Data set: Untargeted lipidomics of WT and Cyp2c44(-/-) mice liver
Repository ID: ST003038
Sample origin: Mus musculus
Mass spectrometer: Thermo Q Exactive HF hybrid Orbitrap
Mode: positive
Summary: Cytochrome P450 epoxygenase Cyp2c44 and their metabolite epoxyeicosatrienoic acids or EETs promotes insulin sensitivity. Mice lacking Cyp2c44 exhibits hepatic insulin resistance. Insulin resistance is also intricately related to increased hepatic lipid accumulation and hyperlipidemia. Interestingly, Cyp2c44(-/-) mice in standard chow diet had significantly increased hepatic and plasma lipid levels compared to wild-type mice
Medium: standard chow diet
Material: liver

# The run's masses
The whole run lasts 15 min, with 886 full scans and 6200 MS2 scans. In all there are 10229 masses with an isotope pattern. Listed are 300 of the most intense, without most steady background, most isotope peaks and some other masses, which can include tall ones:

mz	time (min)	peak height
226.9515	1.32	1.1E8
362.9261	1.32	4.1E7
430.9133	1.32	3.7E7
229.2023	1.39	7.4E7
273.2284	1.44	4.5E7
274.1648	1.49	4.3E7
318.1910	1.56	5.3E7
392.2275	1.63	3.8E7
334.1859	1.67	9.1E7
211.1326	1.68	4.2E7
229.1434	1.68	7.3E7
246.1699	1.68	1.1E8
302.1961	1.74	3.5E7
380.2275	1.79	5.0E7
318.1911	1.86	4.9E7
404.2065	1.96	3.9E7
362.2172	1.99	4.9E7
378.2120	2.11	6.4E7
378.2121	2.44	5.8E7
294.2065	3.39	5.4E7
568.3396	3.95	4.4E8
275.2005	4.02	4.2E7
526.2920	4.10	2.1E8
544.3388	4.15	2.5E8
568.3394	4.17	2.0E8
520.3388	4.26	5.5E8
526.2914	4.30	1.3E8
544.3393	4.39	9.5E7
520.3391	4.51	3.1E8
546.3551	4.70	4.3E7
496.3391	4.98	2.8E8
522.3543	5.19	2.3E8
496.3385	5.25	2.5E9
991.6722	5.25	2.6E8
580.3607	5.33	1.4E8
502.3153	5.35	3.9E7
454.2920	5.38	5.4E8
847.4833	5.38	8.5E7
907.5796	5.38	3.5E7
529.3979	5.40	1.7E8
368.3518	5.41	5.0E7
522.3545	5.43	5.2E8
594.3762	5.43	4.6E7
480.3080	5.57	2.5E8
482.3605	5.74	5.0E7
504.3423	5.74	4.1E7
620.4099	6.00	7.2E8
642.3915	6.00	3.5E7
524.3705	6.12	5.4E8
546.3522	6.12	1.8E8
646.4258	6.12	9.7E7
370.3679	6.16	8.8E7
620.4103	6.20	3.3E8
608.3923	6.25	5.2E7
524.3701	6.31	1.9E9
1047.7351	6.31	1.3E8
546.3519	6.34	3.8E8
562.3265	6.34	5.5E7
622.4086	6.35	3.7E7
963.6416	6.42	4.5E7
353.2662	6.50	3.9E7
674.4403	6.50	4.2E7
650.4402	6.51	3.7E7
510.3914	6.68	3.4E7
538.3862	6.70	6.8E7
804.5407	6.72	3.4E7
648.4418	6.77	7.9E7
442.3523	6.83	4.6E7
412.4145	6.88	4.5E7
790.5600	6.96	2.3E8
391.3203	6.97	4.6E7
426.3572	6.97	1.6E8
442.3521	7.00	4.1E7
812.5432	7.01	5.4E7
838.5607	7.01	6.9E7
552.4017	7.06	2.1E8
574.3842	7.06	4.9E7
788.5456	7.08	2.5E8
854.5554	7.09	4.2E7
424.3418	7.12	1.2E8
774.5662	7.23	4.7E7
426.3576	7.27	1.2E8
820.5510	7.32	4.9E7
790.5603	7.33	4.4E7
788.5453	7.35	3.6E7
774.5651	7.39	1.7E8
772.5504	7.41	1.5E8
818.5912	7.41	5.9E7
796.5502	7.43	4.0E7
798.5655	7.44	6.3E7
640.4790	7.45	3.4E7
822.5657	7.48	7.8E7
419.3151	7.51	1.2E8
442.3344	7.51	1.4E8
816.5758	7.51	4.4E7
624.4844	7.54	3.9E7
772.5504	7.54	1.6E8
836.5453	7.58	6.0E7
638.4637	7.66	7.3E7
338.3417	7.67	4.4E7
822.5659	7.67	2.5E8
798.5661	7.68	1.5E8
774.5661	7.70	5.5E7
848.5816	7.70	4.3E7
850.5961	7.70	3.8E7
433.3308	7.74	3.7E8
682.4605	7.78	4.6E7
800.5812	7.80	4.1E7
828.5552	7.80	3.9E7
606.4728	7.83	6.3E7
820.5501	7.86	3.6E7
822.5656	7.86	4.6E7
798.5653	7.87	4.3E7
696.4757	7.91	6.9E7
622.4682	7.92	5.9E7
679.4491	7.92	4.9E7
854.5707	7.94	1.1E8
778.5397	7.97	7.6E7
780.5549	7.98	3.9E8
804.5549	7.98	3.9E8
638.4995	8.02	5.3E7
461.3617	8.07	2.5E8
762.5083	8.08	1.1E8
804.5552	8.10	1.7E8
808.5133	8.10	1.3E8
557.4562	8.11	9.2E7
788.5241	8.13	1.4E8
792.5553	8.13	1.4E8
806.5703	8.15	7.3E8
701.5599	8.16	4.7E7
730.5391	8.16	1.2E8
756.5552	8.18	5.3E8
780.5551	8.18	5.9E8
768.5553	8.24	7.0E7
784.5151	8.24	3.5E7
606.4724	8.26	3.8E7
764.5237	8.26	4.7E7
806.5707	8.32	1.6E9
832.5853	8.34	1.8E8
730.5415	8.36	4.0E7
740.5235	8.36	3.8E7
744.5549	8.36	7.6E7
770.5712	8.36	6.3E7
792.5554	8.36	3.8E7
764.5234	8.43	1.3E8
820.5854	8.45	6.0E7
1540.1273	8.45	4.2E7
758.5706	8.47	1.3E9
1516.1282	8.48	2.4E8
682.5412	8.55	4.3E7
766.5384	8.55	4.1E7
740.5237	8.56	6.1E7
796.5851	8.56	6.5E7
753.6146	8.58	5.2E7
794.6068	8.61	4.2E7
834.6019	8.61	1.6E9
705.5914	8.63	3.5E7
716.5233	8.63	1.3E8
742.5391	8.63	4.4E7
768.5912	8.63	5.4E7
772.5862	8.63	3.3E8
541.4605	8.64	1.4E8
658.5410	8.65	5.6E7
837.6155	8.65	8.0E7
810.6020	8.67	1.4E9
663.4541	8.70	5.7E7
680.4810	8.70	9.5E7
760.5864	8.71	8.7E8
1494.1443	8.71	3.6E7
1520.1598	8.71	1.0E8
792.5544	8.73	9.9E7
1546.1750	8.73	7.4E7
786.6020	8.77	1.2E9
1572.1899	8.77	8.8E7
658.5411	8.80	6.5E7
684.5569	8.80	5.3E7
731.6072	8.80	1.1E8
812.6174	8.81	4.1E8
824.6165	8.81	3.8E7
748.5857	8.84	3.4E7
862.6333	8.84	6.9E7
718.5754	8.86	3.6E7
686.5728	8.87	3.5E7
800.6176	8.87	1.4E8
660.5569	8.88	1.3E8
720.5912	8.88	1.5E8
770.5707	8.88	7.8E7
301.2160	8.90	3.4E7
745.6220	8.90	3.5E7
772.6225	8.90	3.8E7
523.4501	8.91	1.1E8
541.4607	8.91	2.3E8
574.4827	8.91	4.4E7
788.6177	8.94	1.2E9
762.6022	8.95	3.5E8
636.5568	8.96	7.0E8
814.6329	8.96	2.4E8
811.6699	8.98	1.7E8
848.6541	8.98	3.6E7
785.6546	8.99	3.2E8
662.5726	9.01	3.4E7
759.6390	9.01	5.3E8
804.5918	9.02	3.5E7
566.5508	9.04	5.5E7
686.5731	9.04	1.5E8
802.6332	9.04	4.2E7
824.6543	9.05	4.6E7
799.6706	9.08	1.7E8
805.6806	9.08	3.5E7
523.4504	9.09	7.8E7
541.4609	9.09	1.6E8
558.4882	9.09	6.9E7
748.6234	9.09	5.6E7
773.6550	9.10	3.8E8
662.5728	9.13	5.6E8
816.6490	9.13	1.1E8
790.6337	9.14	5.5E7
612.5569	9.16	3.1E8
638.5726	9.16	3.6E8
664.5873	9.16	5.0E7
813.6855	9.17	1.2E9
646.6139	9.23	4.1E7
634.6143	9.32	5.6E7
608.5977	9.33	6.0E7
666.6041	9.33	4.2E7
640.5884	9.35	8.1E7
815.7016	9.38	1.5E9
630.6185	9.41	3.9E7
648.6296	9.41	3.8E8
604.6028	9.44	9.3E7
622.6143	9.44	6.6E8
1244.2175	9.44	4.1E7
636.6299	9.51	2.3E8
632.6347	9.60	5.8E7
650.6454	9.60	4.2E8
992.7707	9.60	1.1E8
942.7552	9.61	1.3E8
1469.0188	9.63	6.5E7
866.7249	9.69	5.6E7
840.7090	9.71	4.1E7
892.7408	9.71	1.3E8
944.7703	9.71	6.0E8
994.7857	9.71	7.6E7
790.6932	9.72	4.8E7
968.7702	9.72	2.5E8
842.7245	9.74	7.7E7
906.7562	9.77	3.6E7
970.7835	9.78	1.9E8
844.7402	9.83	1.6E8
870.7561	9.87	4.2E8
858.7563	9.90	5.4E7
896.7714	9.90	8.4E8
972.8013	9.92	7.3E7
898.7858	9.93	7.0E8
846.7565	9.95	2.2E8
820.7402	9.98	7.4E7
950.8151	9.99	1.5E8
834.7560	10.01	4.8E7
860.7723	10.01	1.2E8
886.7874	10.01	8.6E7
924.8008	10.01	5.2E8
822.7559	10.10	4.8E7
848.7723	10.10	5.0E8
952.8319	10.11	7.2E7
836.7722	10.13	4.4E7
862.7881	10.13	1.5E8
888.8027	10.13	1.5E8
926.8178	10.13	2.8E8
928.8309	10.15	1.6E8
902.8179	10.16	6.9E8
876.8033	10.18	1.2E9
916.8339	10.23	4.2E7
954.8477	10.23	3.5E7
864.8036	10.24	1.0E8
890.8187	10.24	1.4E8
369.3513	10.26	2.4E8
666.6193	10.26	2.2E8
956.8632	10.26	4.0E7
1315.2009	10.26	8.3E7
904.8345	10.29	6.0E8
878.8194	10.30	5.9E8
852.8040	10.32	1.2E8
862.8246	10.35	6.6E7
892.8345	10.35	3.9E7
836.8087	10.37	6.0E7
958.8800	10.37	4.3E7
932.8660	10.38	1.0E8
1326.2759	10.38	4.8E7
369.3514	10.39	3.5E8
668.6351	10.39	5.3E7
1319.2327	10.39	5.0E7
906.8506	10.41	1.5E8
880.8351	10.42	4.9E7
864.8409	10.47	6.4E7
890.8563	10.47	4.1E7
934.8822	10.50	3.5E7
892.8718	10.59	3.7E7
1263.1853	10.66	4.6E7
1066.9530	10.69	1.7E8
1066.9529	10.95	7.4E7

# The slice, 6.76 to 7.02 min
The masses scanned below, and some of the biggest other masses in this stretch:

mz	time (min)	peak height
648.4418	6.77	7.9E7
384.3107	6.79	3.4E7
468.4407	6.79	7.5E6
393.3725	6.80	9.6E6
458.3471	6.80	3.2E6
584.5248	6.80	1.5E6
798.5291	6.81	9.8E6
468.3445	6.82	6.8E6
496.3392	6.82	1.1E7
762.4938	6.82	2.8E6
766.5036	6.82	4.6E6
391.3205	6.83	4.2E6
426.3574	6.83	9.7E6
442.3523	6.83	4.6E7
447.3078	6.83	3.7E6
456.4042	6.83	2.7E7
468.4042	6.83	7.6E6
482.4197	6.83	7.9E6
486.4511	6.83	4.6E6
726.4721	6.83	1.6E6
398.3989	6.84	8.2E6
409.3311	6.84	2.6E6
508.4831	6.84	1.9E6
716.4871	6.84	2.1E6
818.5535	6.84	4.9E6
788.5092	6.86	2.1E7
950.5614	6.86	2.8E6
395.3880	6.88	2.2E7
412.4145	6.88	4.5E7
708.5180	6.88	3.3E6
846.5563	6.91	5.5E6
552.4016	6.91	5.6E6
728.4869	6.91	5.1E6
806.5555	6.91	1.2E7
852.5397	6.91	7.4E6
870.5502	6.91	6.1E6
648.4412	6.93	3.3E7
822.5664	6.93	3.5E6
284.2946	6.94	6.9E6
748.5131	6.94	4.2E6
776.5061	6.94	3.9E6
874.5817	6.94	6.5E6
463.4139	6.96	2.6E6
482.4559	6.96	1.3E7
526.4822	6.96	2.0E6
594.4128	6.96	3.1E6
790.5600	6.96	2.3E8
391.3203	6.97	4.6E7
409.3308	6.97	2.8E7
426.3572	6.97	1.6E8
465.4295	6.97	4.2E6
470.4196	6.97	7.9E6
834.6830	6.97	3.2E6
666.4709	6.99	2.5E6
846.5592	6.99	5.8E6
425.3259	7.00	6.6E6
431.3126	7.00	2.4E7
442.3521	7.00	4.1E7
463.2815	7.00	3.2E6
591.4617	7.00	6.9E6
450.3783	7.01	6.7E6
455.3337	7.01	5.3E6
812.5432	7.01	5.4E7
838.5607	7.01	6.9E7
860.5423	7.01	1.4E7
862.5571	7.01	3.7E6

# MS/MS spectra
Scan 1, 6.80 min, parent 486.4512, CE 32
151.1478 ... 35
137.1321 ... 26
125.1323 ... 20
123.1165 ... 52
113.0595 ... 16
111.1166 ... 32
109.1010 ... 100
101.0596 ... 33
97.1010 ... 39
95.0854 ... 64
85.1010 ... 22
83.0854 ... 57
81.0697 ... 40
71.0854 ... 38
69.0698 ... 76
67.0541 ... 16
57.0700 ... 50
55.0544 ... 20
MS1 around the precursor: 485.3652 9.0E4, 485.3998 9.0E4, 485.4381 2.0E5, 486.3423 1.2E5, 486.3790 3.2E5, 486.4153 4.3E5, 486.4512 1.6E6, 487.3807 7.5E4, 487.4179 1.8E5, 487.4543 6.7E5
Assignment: Ion formula probably C29H60NO4+. This ion alone may not settle the call.
Fragment ions:
  151.1478 C11H19+
  137.1321 C10H17+
  125.1323 C9H17+
  113.0595 C6H9O2+
  111.1166 C8H15+
  109.1010 C8H13+
  101.0596 C5H9O2+
  97.1010 C7H13+
  95.0854 C7H11+
  85.1010 C6H13+
  83.0854 C6H11+
  81.0697 C6H9+
  71.0854 C5H11+
  69.0698 C5H9+
  67.0541 C5H7+
  57.0700 C4H9+
  55.0544 C4H7+

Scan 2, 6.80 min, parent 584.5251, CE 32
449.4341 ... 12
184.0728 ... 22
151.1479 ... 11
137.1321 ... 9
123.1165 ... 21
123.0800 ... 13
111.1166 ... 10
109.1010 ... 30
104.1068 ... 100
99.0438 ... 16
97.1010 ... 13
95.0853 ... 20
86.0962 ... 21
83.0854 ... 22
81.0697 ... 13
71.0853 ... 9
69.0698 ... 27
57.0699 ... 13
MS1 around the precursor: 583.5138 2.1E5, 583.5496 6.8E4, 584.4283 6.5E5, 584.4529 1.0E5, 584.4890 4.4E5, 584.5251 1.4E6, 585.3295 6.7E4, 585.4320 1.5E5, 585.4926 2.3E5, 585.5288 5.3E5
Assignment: Candidate ion formulas, none certain: C35H70NO5+ 0.85. Assuming C35H70NO5+: fragment formulas: 449.4341 C30H57O2+, 151.1479 C11H19+, 137.1321 C10H17+, 111.1166 C8H15+, 109.1010 C8H13+, 99.0438 C5H7O2+, 97.1010 C7H13+, 95.0853 C7H11+, 83.0854 C6H11+, 81.0697 C6H9+, 71.0853 C5H11+, 69.0698 C5H9+, 57.0699 C4H9+.

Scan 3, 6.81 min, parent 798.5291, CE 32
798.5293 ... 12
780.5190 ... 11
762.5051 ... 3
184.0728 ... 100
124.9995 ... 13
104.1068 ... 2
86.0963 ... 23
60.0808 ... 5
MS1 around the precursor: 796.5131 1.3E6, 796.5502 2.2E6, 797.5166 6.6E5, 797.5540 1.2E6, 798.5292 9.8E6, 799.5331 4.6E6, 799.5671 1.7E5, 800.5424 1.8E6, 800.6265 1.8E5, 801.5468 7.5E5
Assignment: Losses from the precursor: H2O to 780.5190. Low-mass fragments fit 86.0963 C5H12N+.

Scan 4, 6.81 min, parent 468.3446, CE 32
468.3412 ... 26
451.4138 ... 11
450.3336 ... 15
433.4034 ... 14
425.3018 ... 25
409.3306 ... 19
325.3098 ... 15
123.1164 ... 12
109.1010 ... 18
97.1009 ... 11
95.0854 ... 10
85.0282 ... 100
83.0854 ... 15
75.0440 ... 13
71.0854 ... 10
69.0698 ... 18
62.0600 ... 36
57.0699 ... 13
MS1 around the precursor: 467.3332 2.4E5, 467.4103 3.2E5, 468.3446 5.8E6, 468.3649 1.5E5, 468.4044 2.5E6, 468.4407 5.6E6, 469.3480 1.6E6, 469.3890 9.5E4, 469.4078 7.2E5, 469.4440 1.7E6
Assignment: Likely the lipid LPE O-18:0 (C23H50NO6P, [M+H]+). The spectrum may be mixed.
Fragment ions:
  468.3412 precursor
  450.3336 C23H49NO5P+ (loss of H2O)
  425.3018 C21H46O6P+ (loss of C2H5N)
  325.3098 C21H41O2+
  109.1010 C8H13+
  97.1009 C7H13+
  95.0854 C7H11+
  85.0282 C4H5O2+
  83.0854 C6H11+
  75.0440 C3H7O2+
  71.0854 C5H11+
  69.0698 C5H9+
  62.0600 C2H8NO+
  57.0699 C4H9+

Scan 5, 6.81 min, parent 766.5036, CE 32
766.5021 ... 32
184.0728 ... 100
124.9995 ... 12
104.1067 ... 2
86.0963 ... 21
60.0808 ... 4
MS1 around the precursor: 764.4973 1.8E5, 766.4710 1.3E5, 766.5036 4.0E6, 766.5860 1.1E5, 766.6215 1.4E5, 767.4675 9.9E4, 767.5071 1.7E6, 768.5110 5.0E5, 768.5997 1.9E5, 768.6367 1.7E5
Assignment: Tentatively the lipid PC 34:6;O (C42H72NO9P, [M+H]+).
Fragment ions:
  766.5021 precursor
  184.0728 C5H15NO4P+
  124.9995 C2H6O4P+
  86.0963 C5H12N+
  60.0808 C3H10N+

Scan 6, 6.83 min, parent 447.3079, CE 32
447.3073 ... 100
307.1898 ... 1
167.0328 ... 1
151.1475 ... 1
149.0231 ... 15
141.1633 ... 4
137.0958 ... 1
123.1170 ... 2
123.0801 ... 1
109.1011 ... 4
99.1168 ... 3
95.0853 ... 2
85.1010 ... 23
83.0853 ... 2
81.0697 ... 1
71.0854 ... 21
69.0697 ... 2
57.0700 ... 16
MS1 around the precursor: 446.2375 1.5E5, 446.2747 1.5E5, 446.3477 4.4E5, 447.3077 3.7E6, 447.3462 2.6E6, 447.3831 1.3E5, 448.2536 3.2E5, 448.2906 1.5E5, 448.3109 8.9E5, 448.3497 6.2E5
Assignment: Ion formula probably C25H44NaO5+. This ion alone may not settle the call.
Fragment ions:
  447.3073 precursor
  307.1898 C18H27O4+
  167.0328 C8H7O4+
  151.1475 C11H19+
  149.0231 C8H5O3+
  141.1633 C10H21+
  109.1011 C8H13+
  99.1168 C7H15+
  95.0853 C7H11+
  85.1010 C6H13+
  83.0853 C6H11+
  81.0697 C6H9+
  71.0854 C5H11+
  69.0697 C5H9+
  57.0700 C4H9+

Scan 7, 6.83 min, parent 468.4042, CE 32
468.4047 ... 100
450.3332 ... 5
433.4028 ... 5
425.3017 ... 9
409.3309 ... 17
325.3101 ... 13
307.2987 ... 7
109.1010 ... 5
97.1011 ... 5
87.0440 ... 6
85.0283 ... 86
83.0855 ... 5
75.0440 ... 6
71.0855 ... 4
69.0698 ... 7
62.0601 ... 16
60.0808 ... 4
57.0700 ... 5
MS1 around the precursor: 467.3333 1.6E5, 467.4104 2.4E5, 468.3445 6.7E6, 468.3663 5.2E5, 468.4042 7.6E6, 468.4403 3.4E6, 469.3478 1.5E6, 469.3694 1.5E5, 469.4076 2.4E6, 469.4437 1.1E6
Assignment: Likely the lipid CAR 21:1 (C28H54NO4, [M]+). The spectrum may be mixed.
Fragment ions:
  468.4047 precursor
  409.3309 C25H45O4+ (loss of C3H9N)
  325.3101 C21H41O2+
  307.2987 C21H39O+
  109.1010 C8H13+
  97.1011 C7H13+
  87.0440 C4H7O2+
  85.0283 C4H5O2+
  83.0855 C6H11+
  75.0440 C3H7O2+
  71.0855 C5H11+
  69.0698 C5H9+
  62.0601 C2H8NO+
  60.0808 C3H10N+
  57.0700 C4H9+

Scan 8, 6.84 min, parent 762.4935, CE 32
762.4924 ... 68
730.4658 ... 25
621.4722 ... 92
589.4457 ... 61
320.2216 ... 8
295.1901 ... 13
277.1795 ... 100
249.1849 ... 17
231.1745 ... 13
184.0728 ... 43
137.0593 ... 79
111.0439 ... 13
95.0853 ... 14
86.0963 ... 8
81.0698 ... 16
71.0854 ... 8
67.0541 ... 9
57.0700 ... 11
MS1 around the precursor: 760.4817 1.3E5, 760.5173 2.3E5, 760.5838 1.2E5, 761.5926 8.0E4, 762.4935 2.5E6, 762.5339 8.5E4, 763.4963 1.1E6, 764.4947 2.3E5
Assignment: Losses from the precursor: CH4O to 730.4658, C2H8NO4P to 621.4722. Low-mass fragments fit 95.0853 C7H11+, 86.0963 C5H12N+, 81.0698 C6H9+, 71.0854 C5H11+, 67.0541 C5H7+, 57.0700 C4H9+.

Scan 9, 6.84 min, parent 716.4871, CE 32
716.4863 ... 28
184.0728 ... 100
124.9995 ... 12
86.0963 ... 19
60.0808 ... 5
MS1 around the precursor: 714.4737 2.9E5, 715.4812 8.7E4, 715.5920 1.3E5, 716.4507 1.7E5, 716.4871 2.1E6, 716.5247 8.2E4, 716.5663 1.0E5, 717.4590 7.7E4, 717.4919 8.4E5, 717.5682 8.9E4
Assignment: Candidate ion formulas, none certain: C38H71NO9P+ 0.65. If right, neutral C38H70NO9P, [M+H]+. Assuming C38H71NO9P+: fragments: 184.0728 C5H15NO4P+, 124.9995 C2H6O4P+, 86.0963 C5H12N+, 60.0808 C3H10N+.

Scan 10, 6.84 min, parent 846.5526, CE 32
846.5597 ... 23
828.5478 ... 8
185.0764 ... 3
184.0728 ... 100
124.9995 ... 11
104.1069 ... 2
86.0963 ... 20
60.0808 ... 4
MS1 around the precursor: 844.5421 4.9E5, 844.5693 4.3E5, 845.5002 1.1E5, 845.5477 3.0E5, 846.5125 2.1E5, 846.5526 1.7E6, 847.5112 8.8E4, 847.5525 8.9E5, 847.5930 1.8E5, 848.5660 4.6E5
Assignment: Tentatively the lipid PC 36:4;O4 (C44H80NO12P, [M+H]+).
Fragment ions:
  184.0728 C5H15NO4P+
  124.9995 C2H6O4P+
  86.0963 C5H12N+
  60.0808 C3H10N+

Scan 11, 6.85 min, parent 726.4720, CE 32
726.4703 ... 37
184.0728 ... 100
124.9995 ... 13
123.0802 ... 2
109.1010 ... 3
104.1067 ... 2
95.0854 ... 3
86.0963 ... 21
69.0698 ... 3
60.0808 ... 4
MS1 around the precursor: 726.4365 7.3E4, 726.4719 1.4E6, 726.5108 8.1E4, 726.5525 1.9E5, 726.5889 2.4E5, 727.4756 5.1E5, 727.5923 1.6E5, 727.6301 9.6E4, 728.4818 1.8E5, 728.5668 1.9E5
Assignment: Candidate ion formulas, none certain: C39H69NO9P+ 0.37. Low-mass fragments fit 86.0963 C5H12N+.

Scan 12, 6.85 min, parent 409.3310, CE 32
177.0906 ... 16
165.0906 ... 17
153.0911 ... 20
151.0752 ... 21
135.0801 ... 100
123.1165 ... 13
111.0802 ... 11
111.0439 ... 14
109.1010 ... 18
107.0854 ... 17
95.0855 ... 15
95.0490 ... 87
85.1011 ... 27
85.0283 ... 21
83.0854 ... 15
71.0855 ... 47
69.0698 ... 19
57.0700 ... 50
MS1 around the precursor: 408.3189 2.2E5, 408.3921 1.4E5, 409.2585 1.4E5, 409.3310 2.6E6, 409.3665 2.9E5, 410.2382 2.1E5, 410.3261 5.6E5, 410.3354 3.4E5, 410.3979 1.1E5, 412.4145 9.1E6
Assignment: Ion C25H45O4+, likely [M+H]+ of C25H44O4; structure open. A better scan would help confirm this.
Fragment ions:
  177.0906 C11H13O2+
  165.0906 C10H13O2+
  153.0911 C9H13O2+
  151.0752 C9H11O2+
  135.0801 C9H11O+
  111.0802 C7H11O+
  111.0439 C6H7O2+
  109.1010 C8H13+
  107.0854 C8H11+
  95.0855 C7H11+
  95.0490 C6H7O+
  85.1011 C6H13+
  85.0283 C4H5O2+
  83.0854 C6H11+
  71.0855 C5H11+
  69.0698 C5H9+
  57.0700 C4H9+

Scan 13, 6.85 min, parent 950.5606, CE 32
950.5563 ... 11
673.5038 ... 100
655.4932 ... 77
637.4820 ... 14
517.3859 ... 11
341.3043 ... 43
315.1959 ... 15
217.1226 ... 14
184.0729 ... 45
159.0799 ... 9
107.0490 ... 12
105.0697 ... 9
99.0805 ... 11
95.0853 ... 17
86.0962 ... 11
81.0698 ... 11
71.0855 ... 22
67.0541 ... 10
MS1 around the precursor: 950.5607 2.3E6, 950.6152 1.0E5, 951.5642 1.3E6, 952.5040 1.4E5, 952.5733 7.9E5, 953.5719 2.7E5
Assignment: Low-mass fragments fit 105.0697 C8H9+, 95.0853 C7H11+, 86.0962 C5H12N+, 81.0698 C6H9+, 71.0855 C5H11+, 67.0541 C5H7+.

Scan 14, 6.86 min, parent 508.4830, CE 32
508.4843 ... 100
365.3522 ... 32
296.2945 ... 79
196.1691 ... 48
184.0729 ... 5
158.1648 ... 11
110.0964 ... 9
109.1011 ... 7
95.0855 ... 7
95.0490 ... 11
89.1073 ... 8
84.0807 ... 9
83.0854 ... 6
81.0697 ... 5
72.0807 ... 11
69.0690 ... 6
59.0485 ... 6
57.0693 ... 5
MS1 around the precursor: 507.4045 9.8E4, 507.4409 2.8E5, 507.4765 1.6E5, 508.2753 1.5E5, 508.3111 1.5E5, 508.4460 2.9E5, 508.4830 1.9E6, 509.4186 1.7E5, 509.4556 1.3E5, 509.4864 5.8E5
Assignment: Candidate ion formulas, none certain: C31H62N3O2+ 0.24. Low-mass fragments fit 158.1648 C8H20N3+, 110.0964 C7H12N+, 109.1011 C8H13+, 95.0855 C7H11+, 89.1073 C4H13N2+, 84.0807 C5H10N+, 83.0854 C6H11+, 81.0697 C6H9+, 72.0807 C4H10N+, 69.0690 C5H9+, 59.0485 C3H7O+, 57.0693 C4H9+.

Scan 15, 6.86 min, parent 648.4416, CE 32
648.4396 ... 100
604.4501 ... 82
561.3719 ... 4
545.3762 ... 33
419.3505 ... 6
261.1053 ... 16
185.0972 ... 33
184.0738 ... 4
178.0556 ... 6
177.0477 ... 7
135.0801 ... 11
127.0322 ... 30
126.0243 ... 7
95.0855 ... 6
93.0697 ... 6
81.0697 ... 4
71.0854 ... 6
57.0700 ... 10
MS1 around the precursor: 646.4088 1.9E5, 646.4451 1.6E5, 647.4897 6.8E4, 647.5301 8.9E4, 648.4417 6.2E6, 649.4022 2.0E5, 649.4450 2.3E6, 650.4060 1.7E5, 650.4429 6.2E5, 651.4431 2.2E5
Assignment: Losses from the precursor: CO2 to 604.4501. Low-mass fragments fit 95.0855 C7H11+, 93.0697 C7H9+, 71.0854 C5H11+, 57.0700 C4H9+.

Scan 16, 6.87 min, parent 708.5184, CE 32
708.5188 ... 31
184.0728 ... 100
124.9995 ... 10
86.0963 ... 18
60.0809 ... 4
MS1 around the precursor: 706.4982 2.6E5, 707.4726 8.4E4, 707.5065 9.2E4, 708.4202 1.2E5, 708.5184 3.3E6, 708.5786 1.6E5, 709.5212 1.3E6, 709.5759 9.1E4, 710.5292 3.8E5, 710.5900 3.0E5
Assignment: Ion formula probably C37H75NO9P+.
Fragment ions:
  708.5188 precursor
  184.0728 C5H15NO4P+
  124.9995 C2H6O4P+
  86.0963 C5H12N+
  60.0809 C3H10N+
Structure candidates for C37H75NO9P [M]+, most likely first:
  9% CCCCCCCCCCCCCCCC(=O)OCC(COP(=O)(O)OCC[N+](C)(C)C)OC(=O)CCCCCCCCCCCOC
  91% something else

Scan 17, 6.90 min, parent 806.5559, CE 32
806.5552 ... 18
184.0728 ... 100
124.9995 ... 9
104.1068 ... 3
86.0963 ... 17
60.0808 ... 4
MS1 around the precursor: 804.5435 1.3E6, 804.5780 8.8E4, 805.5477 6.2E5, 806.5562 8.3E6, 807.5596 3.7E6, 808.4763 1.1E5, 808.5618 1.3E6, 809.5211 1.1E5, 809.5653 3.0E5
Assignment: Composition C42H81NO11P+; not identified further. Class: Glycerophospholipids.
Fragment ions:
  806.5552 precursor
  184.0728 C5H15NO4P+
  124.9995 C2H6O4P+
  86.0963 C5H12N+

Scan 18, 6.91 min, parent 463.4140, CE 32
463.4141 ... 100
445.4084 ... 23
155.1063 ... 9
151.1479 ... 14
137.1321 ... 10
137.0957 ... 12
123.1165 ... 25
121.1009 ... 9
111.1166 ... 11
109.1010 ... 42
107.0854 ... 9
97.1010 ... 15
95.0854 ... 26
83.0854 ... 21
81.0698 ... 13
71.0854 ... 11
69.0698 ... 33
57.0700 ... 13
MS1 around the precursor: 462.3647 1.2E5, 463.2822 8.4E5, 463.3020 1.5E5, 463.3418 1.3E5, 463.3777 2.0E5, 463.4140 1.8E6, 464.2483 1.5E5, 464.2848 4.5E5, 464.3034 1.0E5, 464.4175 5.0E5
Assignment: Ion formula probably C30H55O3+.
Fragment ions:
  463.4141 precursor
  155.1063 C9H15O2+
  151.1479 C11H19+
  137.1321 C10H17+
  137.0957 C9H13O+
  111.1166 C8H15+
  109.1010 C8H13+
  107.0854 C8H11+
  97.1010 C7H13+
  95.0854 C7H11+
  83.0854 C6H11+
  81.0698 C6H9+
  71.0854 C5H11+
  69.0698 C5H9+
  57.0700 C4H9+

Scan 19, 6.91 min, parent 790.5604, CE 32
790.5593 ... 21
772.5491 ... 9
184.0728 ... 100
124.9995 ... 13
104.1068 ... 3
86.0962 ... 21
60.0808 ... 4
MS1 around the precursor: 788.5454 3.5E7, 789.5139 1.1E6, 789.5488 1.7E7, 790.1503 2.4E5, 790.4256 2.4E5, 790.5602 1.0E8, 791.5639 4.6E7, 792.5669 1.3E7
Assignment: Tentatively the lipid PC 34:2;O2 (C42H80NO10P, [M+H]+).
Fragment ions:
  790.5593 precursor
  772.5491 C42H79NO9P+ (loss of H2O)
  184.0728 C5H15NO4P+
  124.9995 C2H6O4P+
  86.0962 C5H12N+
  60.0808 C3H10N+

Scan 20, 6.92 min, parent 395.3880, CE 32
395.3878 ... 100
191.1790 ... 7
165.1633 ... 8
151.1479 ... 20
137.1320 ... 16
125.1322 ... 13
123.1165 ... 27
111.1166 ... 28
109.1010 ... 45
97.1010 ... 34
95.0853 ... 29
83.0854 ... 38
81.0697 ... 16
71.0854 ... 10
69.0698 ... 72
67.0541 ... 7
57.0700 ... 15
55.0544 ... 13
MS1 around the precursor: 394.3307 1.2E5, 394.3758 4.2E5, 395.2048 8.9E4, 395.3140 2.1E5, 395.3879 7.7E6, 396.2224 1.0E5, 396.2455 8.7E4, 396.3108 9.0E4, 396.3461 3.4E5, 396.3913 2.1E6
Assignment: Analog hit: FA 22:1 | [M+H]+ | delta +56.0626 | +C4H8. So [M+H]+ of C26H50O2. Probably C4H8 more (longer chain); the site is not known. The link is tentative.
Fragment ions:
  395.3878 precursor
  191.1790 C14H23+
  165.1633 C12H21+
  151.1479 C11H19+
  137.1320 C10H17+
  125.1322 C9H17+
  111.1166 C8H15+
  109.1010 C8H13+
  97.1010 C7H13+
  95.0853 C7H11+
  83.0854 C6H11+
  81.0697 C6H9+
  71.0854 C5H11+
  69.0698 C5H9+
  67.0541 C5H7+
  57.0700 C4H9+
  55.0544 C4H7+

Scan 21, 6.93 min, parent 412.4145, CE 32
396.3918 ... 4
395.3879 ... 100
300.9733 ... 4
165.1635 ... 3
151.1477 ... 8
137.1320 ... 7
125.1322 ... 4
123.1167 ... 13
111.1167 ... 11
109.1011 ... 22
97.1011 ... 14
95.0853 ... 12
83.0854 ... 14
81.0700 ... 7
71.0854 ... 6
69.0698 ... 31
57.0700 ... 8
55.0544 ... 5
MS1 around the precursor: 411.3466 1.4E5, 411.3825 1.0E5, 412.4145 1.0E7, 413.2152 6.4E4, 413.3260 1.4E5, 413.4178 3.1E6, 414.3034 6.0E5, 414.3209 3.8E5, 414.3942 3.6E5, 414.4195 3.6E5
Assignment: Elutes with scan 20, and together they fit one molecule, C26H50O2, as [M+H]+ there and [M+NH4]+ here. The ion is then C26H54NO2+.
Fragment ions:
  395.3879 C26H51O2+ (loss of NH3)
  151.1477 C11H19+
  137.1320 C10H17+
  125.1322 C9H17+
  111.1167 C8H15+
  109.1011 C8H13+
  97.1011 C7H13+
  95.0853 C7H11+
  83.0854 C6H11+
  81.0700 C6H9+
  71.0854 C5H11+
  69.0698 C5H9+
  57.0700 C4H9+
  55.0544 C4H7+

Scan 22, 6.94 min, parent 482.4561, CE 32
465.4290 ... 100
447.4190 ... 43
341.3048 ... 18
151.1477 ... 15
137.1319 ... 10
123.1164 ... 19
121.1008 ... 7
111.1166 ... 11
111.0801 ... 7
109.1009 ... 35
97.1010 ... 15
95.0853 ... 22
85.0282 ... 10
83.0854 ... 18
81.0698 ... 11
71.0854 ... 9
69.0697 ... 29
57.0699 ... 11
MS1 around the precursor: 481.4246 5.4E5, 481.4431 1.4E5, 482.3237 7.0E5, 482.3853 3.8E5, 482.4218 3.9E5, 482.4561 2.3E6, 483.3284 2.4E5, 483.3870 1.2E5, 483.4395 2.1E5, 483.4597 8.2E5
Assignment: Composition C30H60NO3+; not identified further.
Fragment ions:
  465.4290 C30H57O3+ (loss of NH3)
  447.4190 C30H55O2+ (loss of H2O + NH3)
  341.3048 C21H41O3+
  151.1477 C11H19+
  137.1319 C10H17+
  111.1166 C8H15+
  111.0801 C7H11O+
  109.1009 C8H13+
  97.1010 C7H13+
  95.0853 C7H11+
  85.0282 C4H5O2+
  83.0854 C6H11+
  81.0698 C6H9+
  71.0854 C5H11+
  69.0697 C5H9+
  57.0699 C4H9+

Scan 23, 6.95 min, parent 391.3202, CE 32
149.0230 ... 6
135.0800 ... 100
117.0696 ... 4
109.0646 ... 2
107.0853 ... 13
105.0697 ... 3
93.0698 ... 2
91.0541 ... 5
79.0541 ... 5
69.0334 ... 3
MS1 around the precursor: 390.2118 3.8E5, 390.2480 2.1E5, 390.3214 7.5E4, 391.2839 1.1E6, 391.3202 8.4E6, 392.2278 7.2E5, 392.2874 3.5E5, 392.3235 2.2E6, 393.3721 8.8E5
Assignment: Composition C25H43O3+; not identified further.
Fragment ions:
  135.0800 C9H11O+
  117.0696 C9H9+
  107.0853 C8H11+
  91.0541 C7H7+
  79.0541 C6H7+

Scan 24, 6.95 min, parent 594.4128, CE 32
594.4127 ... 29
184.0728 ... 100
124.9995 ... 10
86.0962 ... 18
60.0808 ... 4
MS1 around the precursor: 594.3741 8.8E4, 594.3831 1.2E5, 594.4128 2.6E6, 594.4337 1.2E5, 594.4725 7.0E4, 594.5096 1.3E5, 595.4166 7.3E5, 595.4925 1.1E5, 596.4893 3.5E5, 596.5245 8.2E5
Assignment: Ion C30H61NO8P+, likely [M+H]+ of C30H60NO8P; structure open.
Fragment ions:
  594.4127 precursor
  184.0728 C5H15NO4P+
  124.9995 C2H6O4P+
  86.0962 C5H12N+

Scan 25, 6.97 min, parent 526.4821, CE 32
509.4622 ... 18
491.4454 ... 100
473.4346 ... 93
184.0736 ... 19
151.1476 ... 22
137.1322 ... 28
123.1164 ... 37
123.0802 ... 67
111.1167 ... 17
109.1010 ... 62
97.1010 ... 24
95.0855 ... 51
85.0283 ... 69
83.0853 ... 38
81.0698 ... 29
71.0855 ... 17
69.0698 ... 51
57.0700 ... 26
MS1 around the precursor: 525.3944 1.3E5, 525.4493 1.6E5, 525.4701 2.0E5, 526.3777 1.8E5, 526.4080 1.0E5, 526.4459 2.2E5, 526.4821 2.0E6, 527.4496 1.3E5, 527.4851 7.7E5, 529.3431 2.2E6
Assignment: Ion C32H64NO4+, likely [M+NH4]+ of C32H60O4; structure open.
Fragment ions:
  491.4454 C32H59O3+ (loss of H2O + NH3)
  473.4346 C32H57O2+ (loss of 2 H2O + NH3)
  151.1476 C11H19+
  137.1322 C10H17+
  111.1167 C8H15+
  109.1010 C8H13+
  97.1010 C7H13+
  95.0855 C7H11+
  85.0283 C4H5O2+
  83.0853 C6H11+
  81.0698 C6H9+
  71.0855 C5H11+
  69.0698 C5H9+
  57.0700 C4H9+
Structure candidates for C32H60O4 [M+NH4]+, most likely first:
  10% [4,5-dimethyl-1-(6-oxooxan-2-yl)tricosan-2-yl] acetate, CCCCCCCCCCCCCCCCCCC(C)C(C)CC(CC1CCCC(=O)O1)OC(C)=O
  90% something else

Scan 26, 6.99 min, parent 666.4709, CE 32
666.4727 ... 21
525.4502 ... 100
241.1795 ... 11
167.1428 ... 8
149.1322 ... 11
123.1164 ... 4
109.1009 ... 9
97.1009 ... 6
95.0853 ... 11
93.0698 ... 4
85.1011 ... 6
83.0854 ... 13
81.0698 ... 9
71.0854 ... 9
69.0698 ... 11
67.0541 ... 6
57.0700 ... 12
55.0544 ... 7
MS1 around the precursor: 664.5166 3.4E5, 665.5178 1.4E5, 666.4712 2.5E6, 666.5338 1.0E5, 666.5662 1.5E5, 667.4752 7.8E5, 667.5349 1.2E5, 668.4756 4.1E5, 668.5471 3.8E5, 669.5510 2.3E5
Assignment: Composition C34H69NO9P+; not identified further.
Fragment ions:
  666.4727 precursor
  525.4502 C32H61O5+
  241.1795 C14H25O3+
  167.1428 C11H19O+
  149.1322 C11H17+
  109.1009 C8H13+
  97.1009 C7H13+
  95.0853 C7H11+
  93.0698 C7H9+
  85.1011 C6H13+
  83.0854 C6H11+
  81.0698 C6H9+
  71.0854 C5H11+
  69.0698 C5H9+
  67.0541 C5H7+
  57.0700 C4H9+
  55.0544 C4H7+

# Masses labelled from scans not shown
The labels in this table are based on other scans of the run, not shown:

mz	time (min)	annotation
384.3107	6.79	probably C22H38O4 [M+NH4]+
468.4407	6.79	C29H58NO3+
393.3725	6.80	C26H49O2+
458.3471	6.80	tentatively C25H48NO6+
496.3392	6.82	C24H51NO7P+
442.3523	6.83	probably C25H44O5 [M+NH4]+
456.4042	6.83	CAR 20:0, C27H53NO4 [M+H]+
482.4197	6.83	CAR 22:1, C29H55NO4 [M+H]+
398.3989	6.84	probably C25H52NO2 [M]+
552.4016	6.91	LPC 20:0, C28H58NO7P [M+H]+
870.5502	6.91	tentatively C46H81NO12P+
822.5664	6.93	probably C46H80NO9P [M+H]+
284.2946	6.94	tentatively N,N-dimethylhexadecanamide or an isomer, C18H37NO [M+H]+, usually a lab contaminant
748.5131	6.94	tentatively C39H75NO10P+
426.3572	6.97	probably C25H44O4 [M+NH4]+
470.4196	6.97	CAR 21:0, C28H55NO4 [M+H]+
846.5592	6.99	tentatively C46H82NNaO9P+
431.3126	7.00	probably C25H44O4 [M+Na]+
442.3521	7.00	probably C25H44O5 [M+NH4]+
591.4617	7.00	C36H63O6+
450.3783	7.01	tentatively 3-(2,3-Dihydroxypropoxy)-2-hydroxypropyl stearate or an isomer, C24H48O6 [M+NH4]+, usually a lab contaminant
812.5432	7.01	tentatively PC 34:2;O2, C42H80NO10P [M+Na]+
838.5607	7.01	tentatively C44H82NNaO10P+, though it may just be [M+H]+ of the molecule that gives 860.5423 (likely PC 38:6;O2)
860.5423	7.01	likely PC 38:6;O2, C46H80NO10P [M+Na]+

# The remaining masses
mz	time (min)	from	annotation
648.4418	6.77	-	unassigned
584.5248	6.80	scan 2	unassigned
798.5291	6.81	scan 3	unassigned
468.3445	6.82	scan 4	likely LPE O-18:0, C23H50NO6P [M+H]+ (the spectrum may be mixed)
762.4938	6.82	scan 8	unassigned
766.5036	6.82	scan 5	tentatively PC 34:6;O, C42H72NO9P [M+H]+
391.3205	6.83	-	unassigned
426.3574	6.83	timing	probably [M+NH4]+ of the molecule that gives 409.3311 (C25H44O4)
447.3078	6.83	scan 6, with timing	probably [M+Na]+ of the molecule that gives 442.3523 (C25H44O5)
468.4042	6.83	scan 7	likely CAR 21:1, C28H54NO4 [M]+ (the spectrum may be mixed)
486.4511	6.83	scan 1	tentatively C29H60NO4+
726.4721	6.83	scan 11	unassigned
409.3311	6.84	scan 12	probably C25H44O4 [M+H]+
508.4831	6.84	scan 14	unassigned
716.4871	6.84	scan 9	unassigned
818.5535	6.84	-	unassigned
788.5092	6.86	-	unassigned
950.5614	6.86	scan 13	unassigned
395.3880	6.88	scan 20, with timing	probably [M+H]+ of the molecule that gives 412.4145 (C26H50O2)
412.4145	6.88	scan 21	probably C26H50O2 [M+NH4]+
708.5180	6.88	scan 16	tentatively C37H75NO9P+
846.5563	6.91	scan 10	tentatively PC 36:4;O4, C44H80NO12P [M+H]+
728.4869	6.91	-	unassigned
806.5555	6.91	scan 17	C42H81NO11P+
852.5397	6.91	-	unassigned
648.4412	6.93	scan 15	unassigned
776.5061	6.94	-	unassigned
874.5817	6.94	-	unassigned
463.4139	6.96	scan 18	tentatively C30H55O3+
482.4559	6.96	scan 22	C30H60NO3+
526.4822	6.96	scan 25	probably C32H60O4 [M+NH4]+
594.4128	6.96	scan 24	probably C30H60NO8P [M+H]+
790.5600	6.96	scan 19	tentatively PC 34:2;O2, C42H80NO10P [M+H]+
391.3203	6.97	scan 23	C25H43O3+
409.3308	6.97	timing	probably [M+H]+ of the molecule that gives 426.3572 (C25H44O4)
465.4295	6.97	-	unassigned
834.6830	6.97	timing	probably [2M+NH4]+ of the molecule that gives 426.3572 (C25H44O4)
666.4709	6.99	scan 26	C34H69NO9P+
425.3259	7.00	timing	probably [M+H]+ of the molecule that gives 442.3521 (C25H44O5)
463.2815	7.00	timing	probably [M+K]+ of the molecule that gives 442.3521 (C25H44O5)
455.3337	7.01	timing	probably [M+Na]+ of the molecule that gives 450.3783 (C24H48O6), usually a lab contaminant
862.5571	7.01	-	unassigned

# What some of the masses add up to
- At 6.83 min, 2 masses probably come from one molecule, C25H44O5: 442.3523 [M+NH4]+ and 447.3078 [M+Na]+.
- At 6.84 min, 2 masses probably come from one molecule, C25H44O4: 409.3311 [M+H]+ and 426.3574 [M+NH4]+.
- At 6.88 min, 2 masses probably come from one molecule, C26H50O2: 412.4145 [M+NH4]+ and 395.3880 [M+H]+.
- At 6.97 min, 3 masses probably come from one molecule, C25H44O4: 426.3572 [M+NH4]+, 409.3308 [M+H]+ and 834.6830 [2M+NH4]+.
- At 7.00 min, 3 masses probably come from one molecule, C25H44O5: 442.3521 [M+NH4]+, 425.3259 [M+H]+ and 463.2815 [M+K]+.
- At 7.01 min, 2 masses probably come from one molecule, tentatively 3-(2,3-Dihydroxypropoxy)-2-hydroxypropyl stearate or an isomer (C24H48O6), usually a lab contaminant: 450.3783 [M+NH4]+ and 455.3337 [M+Na]+.